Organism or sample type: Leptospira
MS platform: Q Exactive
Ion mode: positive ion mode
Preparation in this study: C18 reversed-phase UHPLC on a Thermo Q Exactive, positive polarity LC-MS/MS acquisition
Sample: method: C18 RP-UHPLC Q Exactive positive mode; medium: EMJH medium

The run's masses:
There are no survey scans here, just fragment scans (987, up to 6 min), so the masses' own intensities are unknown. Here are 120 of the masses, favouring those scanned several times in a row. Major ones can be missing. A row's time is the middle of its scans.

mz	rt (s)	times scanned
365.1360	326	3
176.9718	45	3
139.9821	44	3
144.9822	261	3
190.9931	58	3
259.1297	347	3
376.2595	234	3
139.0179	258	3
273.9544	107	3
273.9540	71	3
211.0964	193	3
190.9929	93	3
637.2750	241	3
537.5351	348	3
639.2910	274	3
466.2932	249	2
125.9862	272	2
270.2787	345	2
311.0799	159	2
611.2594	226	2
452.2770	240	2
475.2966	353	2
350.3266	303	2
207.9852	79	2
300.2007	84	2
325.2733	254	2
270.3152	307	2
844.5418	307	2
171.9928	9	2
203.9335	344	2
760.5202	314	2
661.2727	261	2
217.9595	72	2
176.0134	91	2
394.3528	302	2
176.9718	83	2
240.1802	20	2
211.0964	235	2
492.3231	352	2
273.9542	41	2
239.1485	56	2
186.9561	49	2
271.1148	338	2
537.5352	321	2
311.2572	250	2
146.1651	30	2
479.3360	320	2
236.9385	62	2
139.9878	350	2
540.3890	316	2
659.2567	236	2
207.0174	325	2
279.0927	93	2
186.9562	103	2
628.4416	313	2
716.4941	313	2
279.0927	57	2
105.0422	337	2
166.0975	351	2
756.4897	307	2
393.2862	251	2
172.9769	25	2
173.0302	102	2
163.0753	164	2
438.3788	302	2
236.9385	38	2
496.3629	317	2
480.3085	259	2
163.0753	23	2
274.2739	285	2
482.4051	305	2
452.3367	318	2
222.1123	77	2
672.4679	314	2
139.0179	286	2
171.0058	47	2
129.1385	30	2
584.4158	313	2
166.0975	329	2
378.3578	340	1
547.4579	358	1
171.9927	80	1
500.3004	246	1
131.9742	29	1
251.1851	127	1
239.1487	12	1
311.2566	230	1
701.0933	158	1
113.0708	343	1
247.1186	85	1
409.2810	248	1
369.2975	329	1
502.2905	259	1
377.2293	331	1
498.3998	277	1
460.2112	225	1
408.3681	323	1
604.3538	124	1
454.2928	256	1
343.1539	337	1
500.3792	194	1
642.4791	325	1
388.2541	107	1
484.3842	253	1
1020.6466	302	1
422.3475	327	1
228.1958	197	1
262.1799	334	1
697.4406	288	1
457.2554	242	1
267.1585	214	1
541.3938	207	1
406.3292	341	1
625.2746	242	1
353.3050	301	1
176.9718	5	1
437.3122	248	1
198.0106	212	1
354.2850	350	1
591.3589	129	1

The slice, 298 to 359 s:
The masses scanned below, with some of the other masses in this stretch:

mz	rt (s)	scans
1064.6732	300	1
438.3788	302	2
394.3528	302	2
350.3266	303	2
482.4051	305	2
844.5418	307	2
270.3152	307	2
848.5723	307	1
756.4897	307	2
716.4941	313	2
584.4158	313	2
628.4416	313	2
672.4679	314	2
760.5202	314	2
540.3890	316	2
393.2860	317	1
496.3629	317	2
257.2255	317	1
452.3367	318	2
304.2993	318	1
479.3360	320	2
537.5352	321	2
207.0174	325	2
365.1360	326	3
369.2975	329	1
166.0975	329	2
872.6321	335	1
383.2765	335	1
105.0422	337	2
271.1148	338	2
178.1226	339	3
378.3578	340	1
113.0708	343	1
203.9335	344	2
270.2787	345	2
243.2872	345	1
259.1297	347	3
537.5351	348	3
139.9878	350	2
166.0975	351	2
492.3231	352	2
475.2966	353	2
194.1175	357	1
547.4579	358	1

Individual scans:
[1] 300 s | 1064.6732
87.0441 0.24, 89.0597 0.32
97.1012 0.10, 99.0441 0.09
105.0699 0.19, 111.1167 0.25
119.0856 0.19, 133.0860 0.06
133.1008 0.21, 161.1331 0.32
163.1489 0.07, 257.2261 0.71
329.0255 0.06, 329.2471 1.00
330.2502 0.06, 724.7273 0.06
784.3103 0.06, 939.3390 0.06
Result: Small ions: 163.1489 C12H19+, 161.1331 C12H17+, 133.1008 C10H13+, 133.0860 C6H13O3+, 119.0856 C9H11+, 111.1167 C8H15+, 105.0699 C8H9+, 99.0441 C5H7O2+, 97.1012 C7H13+, 89.0597 C4H9O2+, 87.0441 C4H7O2+. Commonly read as 89.0597 (polyethylene glycol unit), though other structures fit. No confident formula. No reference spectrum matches.

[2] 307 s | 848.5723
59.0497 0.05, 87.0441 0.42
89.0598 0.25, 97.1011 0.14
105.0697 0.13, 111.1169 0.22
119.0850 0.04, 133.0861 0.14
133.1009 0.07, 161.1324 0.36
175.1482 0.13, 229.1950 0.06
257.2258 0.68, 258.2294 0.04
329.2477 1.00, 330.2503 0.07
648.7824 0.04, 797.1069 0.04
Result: Small ions: 161.1324 C12H17+, 133.1009 C10H13+, 133.0861 C6H13O3+, 111.1169 C8H15+, 105.0697 C8H9+, 97.1011 C7H13+, 89.0598 C4H9O2+, 87.0441 C4H7O2+, 59.0497 C3H7O+. Commonly read as 89.0598 (polyethylene glycol unit), though other structures fit. No confident formula. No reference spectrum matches.

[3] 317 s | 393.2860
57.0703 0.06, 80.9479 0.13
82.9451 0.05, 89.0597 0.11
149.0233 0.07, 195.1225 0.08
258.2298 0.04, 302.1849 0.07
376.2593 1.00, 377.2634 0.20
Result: Tentative composition C21H37N4O3+. (p = 0.66).
Fragment ions: 57.0703 C4H9+; 149.0233 C8H5O3+; 376.2593 C21H34N3O3+

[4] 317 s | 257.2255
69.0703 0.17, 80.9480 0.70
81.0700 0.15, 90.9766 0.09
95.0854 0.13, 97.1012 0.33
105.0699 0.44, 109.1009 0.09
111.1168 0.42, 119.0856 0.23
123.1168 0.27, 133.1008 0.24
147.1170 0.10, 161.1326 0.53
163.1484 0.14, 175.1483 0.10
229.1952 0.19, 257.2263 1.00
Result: Ion formula C19H29+; adduct and structure open. (p = 0.99).
Fragment ions: 69.0703 C5H9+; 81.0700 C6H9+; 95.0854 C7H11+; 97.1012 C7H13+; 105.0699 C8H9+; 109.1009 C8H13+; 111.1168 C8H15+; 119.0856 C9H11+; 123.1168 C9H15+; 133.1008 C10H13+; 147.1170 C11H15+; 161.1326 C12H17+; 163.1484 C12H19+; 175.1483 C13H19+; 229.1952 C17H25+; 257.2263 C19H29+ (precursor)

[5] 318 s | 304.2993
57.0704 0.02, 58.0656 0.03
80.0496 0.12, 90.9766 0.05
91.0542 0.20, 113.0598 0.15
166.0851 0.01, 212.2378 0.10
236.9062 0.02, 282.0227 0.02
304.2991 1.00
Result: Benzododecinium, CCCCCCCCCCCC[N+](C)(C)Cc1ccccc1 or a close isomer (C21H38N, [M]+). (p = 0.97). Likely class: Benzene and substituted derivatives.
Fragment ions: 57.0704 C4H9+; 58.0656 C3H8N+; 80.0496 C5H6N+; 91.0542 C7H7+; 212.2378 C14H30N+; 304.2991 C21H38N+ (precursor)

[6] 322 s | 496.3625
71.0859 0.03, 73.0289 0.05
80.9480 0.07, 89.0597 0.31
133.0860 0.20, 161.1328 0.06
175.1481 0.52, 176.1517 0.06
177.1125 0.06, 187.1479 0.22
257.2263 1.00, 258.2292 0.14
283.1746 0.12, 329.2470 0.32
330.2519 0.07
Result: Likely formula C28H46O6 ([M+NH4]+, ion C28H50NO6+). (p = 0.91). Likely class: Prenol lipids.
Fragment ions: 73.0289 C3H5O2+; 161.1328 C12H17+; 175.1481 C13H19+; 187.1479 C14H19+; 257.2263 C19H29+
Chance of each structure for C28H46O6 [M+NH4]+: CC(C)C1=CC2=CCC3C(C)(C(=O)OCCOCCOCCOCCO)CCCC3(C)C2CC1 (in silico) 0.07; C=CC1(C)CCC2C(=CCC3C(C)(C(=O)OCCOCCOCCOCCO)CCCC23C)C1 (in silico) 0.06; not listed 0.87

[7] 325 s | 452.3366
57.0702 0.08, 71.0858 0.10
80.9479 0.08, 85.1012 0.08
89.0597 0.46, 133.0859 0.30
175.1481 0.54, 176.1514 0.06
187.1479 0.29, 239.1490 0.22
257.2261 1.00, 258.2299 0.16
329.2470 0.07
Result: Likely formula C26H42O5 ([M+NH4]+, ion C26H46NO5+). (p = 0.92). Likely class: Prenol lipids.
Fragment ions: 57.0702 C4H9+; 71.0858 C5H11+; 85.1012 C6H13+; 175.1481 C13H19+; 187.1479 C14H19+; 257.2261 C19H29+
Chance of each structure for C26H42O5 [M+NH4]+: CC(C)C1=CC2=C(CC1)C1(C)CCCC(C)(C(=O)OCCOCCOCCO)C1CC2 0.39; C=CC1(C)CCC2C(=CCC3C(C)(C(=O)OCCOCCOCCO)CCCC23C)C1 0.17; not listed 0.44

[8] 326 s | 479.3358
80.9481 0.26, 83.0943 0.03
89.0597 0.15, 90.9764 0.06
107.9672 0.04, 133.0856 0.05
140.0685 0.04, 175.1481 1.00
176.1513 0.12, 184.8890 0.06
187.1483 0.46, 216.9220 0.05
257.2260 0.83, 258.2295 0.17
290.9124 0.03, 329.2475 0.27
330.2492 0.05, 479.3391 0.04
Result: Appears at about the same time as scan 6, and together they fit one molecule, C28H46O6, as [M+NH4]+ there and [M+H]+ here. The ion is then C28H47O6+.
Fragment ions: 175.1481 C13H19+; 187.1483 C14H19+; 257.2260 C19H29+; 329.2475 C22H33O2+; 479.3391 C28H47O6+ (precursor)
Chance of each structure for C28H46O6 [M+H]+: CC(C)C1=CC2=C(CC1)C1(C)CCCC(C)(C(=O)OCCOCCOCCOCCO)C1CC2 (in silico) 0.15; not listed 0.85

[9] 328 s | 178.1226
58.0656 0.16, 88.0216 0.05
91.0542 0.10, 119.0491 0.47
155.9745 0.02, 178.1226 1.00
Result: Ion formula C11H16NO+; adduct and structure open. (p = 1.00). Likely class: Benzene and substituted derivatives.
Fragment ions: 58.0656 C3H8N+; 91.0542 C7H7+; 119.0491 C8H7O+; 178.1226 C11H16NO+ (precursor)
Chance of each structure for C11H16NO [M]+: (3-formylphenyl)methyl-trimethylazanium, C[N+](C)(C)Cc1cccc(C=O)c1 0.34; (2-formylphenyl)methyl-trimethylazanium, C[N+](C)(C)Cc1ccccc1C=O 0.27; trimethyl(phenacyl)azanium, C[N+](C)(C)CC(=O)c1ccccc1 0.16; (4-formylphenyl)methyl-trimethylazanium, C[N+](C)(C)Cc1ccc(C=O)cc1 0.04; not listed 0.19

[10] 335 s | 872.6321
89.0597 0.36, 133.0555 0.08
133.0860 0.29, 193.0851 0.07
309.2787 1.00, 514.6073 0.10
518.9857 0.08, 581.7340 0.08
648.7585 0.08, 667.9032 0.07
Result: Likely formula C44H86O15 ([M+NH4]+, ion C44H90NO15+). (p = 0.89).
Fragment ions: 89.0597 C4H9O2+; 133.0860 C6H13O3+; 193.0851 C11H13O3+; 309.2787 C20H37O2+
Chance of each structure for C44H86O15 [M+NH4]+: CCCCCCCCC=CCCCCCCCC(=O)OCCOCCOCCOCCOCCOCCOCCOCCOCCOCCOCCOCCOCCO (in silico) 0.20; not listed 0.80

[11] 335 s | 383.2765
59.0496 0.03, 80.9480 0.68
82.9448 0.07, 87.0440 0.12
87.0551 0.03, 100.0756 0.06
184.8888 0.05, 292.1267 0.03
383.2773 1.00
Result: Tentative composition C20H40NaO5+. Another ion of the same compound would help confirm this.

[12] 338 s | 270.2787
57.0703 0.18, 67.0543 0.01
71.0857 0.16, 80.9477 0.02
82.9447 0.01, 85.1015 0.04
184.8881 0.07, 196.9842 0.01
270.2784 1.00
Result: Ion formula C17H36NO+; adduct and structure open. (p = 0.99).
Fragment ions: 57.0703 C4H9+; 67.0543 C5H7+; 71.0857 C5H11+; 85.1015 C6H13+; 270.2784 C17H36NO+ (precursor)

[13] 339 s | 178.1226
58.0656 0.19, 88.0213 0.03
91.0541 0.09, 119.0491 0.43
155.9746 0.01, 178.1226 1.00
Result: Ion formula C11H16NO+; adduct and structure open. (p = 1.00). Likely class: Benzene and substituted derivatives.
Fragment ions: 58.0656 C3H8N+; 91.0541 C7H7+; 119.0491 C8H7O+; 178.1226 C11H16NO+ (precursor)
Chance of each structure for C11H16NO [M]+: (3-formylphenyl)methyl-trimethylazanium, C[N+](C)(C)Cc1cccc(C=O)c1 0.34; (2-formylphenyl)methyl-trimethylazanium, C[N+](C)(C)Cc1ccccc1C=O 0.27; trimethyl(phenacyl)azanium, C[N+](C)(C)CC(=O)c1ccccc1 0.16; (4-formylphenyl)methyl-trimethylazanium, C[N+](C)(C)Cc1ccc(C=O)cc1 0.04; not listed 0.19

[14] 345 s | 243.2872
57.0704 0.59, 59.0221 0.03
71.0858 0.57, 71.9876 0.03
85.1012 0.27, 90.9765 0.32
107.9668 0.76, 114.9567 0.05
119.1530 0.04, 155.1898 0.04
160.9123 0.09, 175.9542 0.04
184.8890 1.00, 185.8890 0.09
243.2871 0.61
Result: No confident formula. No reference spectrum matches.

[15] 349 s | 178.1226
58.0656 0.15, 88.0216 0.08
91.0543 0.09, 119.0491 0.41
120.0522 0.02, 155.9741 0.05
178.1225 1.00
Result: Ion formula C11H16NO+; adduct and structure open. (p = 1.00). Likely class: Benzene and substituted derivatives.
Fragment ions: 58.0656 C3H8N+; 91.0543 C7H7+; 119.0491 C8H7O+; 178.1225 C11H16NO+ (precursor)
Chance of each structure for C11H16NO [M]+: (3-formylphenyl)methyl-trimethylazanium, C[N+](C)(C)Cc1cccc(C=O)c1 0.34; (2-formylphenyl)methyl-trimethylazanium, C[N+](C)(C)Cc1ccccc1C=O 0.27; trimethyl(phenacyl)azanium, C[N+](C)(C)CC(=O)c1ccccc1 0.16; (4-formylphenyl)methyl-trimethylazanium, C[N+](C)(C)Cc1ccc(C=O)cc1 0.04; not listed 0.19

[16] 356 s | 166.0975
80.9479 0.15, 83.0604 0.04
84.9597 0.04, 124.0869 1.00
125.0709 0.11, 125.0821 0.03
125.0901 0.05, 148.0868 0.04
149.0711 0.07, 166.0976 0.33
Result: Ion formula C8H12N3O+; adduct and structure open. (p = 0.99).
Fragment ions: 83.0604 C4H7N2+; 124.0869 C6H10N3+; 125.0709 C6H9N2O+; 149.0711 C8H9N2O+; 166.0976 C8H12N3O+ (precursor)

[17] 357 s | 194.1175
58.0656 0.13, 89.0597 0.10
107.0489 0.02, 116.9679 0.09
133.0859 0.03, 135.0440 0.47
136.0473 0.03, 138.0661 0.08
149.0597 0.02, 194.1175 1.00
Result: Ion formula C11H16NO2+; adduct and structure open. (p = 0.99).
Fragment ions: 58.0656 C3H8N+; 107.0489 C7H7O+; 135.0440 C8H7O2+; 149.0597 C9H9O2+; 194.1175 C11H16NO2+ (precursor)
Chance of each structure for C11H16NO2 [M]+: (4-carboxyphenyl)methyl-trimethylazanium, C[N+](C)(C)Cc1ccc(C(=O)O)cc1 0.15; C[N+](C)(C)CC(=O)c1ccc(O)cc1 (in silico) 0.07; not listed 0.78

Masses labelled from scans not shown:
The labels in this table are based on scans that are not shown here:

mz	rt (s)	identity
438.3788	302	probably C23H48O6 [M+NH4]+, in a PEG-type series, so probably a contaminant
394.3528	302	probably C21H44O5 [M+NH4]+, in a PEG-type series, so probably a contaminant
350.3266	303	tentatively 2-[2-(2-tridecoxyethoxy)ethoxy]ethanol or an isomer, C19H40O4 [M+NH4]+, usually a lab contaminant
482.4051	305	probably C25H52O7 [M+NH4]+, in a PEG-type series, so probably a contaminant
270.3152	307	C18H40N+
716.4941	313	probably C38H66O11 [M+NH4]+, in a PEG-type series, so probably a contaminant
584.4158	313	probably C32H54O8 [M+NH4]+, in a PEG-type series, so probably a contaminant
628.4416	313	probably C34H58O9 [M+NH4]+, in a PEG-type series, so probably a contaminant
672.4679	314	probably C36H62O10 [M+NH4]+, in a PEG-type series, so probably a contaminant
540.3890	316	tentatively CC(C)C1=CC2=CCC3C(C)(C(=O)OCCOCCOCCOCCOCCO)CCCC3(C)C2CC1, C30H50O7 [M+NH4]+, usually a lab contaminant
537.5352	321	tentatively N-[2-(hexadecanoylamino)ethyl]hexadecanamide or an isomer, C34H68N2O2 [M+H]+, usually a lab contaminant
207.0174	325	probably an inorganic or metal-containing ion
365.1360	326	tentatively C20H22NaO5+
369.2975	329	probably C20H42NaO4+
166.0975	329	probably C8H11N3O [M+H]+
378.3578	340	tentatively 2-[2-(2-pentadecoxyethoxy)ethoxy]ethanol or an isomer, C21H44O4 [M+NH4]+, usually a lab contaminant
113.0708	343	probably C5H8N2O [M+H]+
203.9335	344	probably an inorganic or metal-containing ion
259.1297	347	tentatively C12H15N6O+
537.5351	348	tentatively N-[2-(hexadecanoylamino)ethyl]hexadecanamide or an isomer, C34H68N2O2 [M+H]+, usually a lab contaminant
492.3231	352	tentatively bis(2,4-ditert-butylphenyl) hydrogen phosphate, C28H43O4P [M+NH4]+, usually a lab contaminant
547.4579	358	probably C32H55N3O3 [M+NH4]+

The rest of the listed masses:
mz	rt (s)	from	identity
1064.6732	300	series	probably an ethoxylated polymer, one of a series 44.026 Da apart in neutral mass
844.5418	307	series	probably an ethoxylated polymer, one of a series 44.026 Da apart in neutral mass
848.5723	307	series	probably an ethoxylated polymer, one of a series 44.026 Da apart in neutral mass
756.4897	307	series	probably an ethoxylated polymer, one of a series 44.026 Da apart in neutral mass
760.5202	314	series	probably an ethoxylated polymer, one of a series 44.026 Da apart in neutral mass
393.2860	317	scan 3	tentatively C21H37N4O3+
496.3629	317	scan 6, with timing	probably [M+NH4]+ of the molecule that gives 479.3360 (C28H46O6)
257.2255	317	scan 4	C19H29+
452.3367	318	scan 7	probably C26H42O5 [M+NH4]+, in a PEG-type series, so probably a contaminant
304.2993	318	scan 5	Benzododecinium or an isomer, C21H38N [M]+, usually a lab contaminant
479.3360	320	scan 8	probably C28H46O6 [M+H]+
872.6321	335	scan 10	probably C44H86O15 [M+NH4]+
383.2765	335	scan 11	tentatively C20H40NaO5+
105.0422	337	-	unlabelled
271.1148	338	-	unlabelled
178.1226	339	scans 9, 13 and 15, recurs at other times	C11H16NO+ (perhaps background, or a peak's tail)
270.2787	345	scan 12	C17H36NO+
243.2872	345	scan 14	unlabelled
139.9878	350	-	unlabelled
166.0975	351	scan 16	C8H12N3O+
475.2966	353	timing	probably [M+H]+ of the molecule that gives 492.3231 (C28H43O4P), usually a lab contaminant
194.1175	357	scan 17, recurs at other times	C11H16NO2+ (perhaps background, or a peak's tail)

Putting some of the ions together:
- At 320 s, 2 masses probably come from one molecule, C28H46O6: 479.3360 [M+H]+ and 496.3629 [M+NH4]+.
- At 352 s, 2 masses probably come from one molecule, tentatively bis(2,4-ditert-butylphenyl) hydrogen phosphate (C28H43O4P), usually a lab contaminant: 492.3231 [M+NH4]+ and 475.2966 [M+H]+.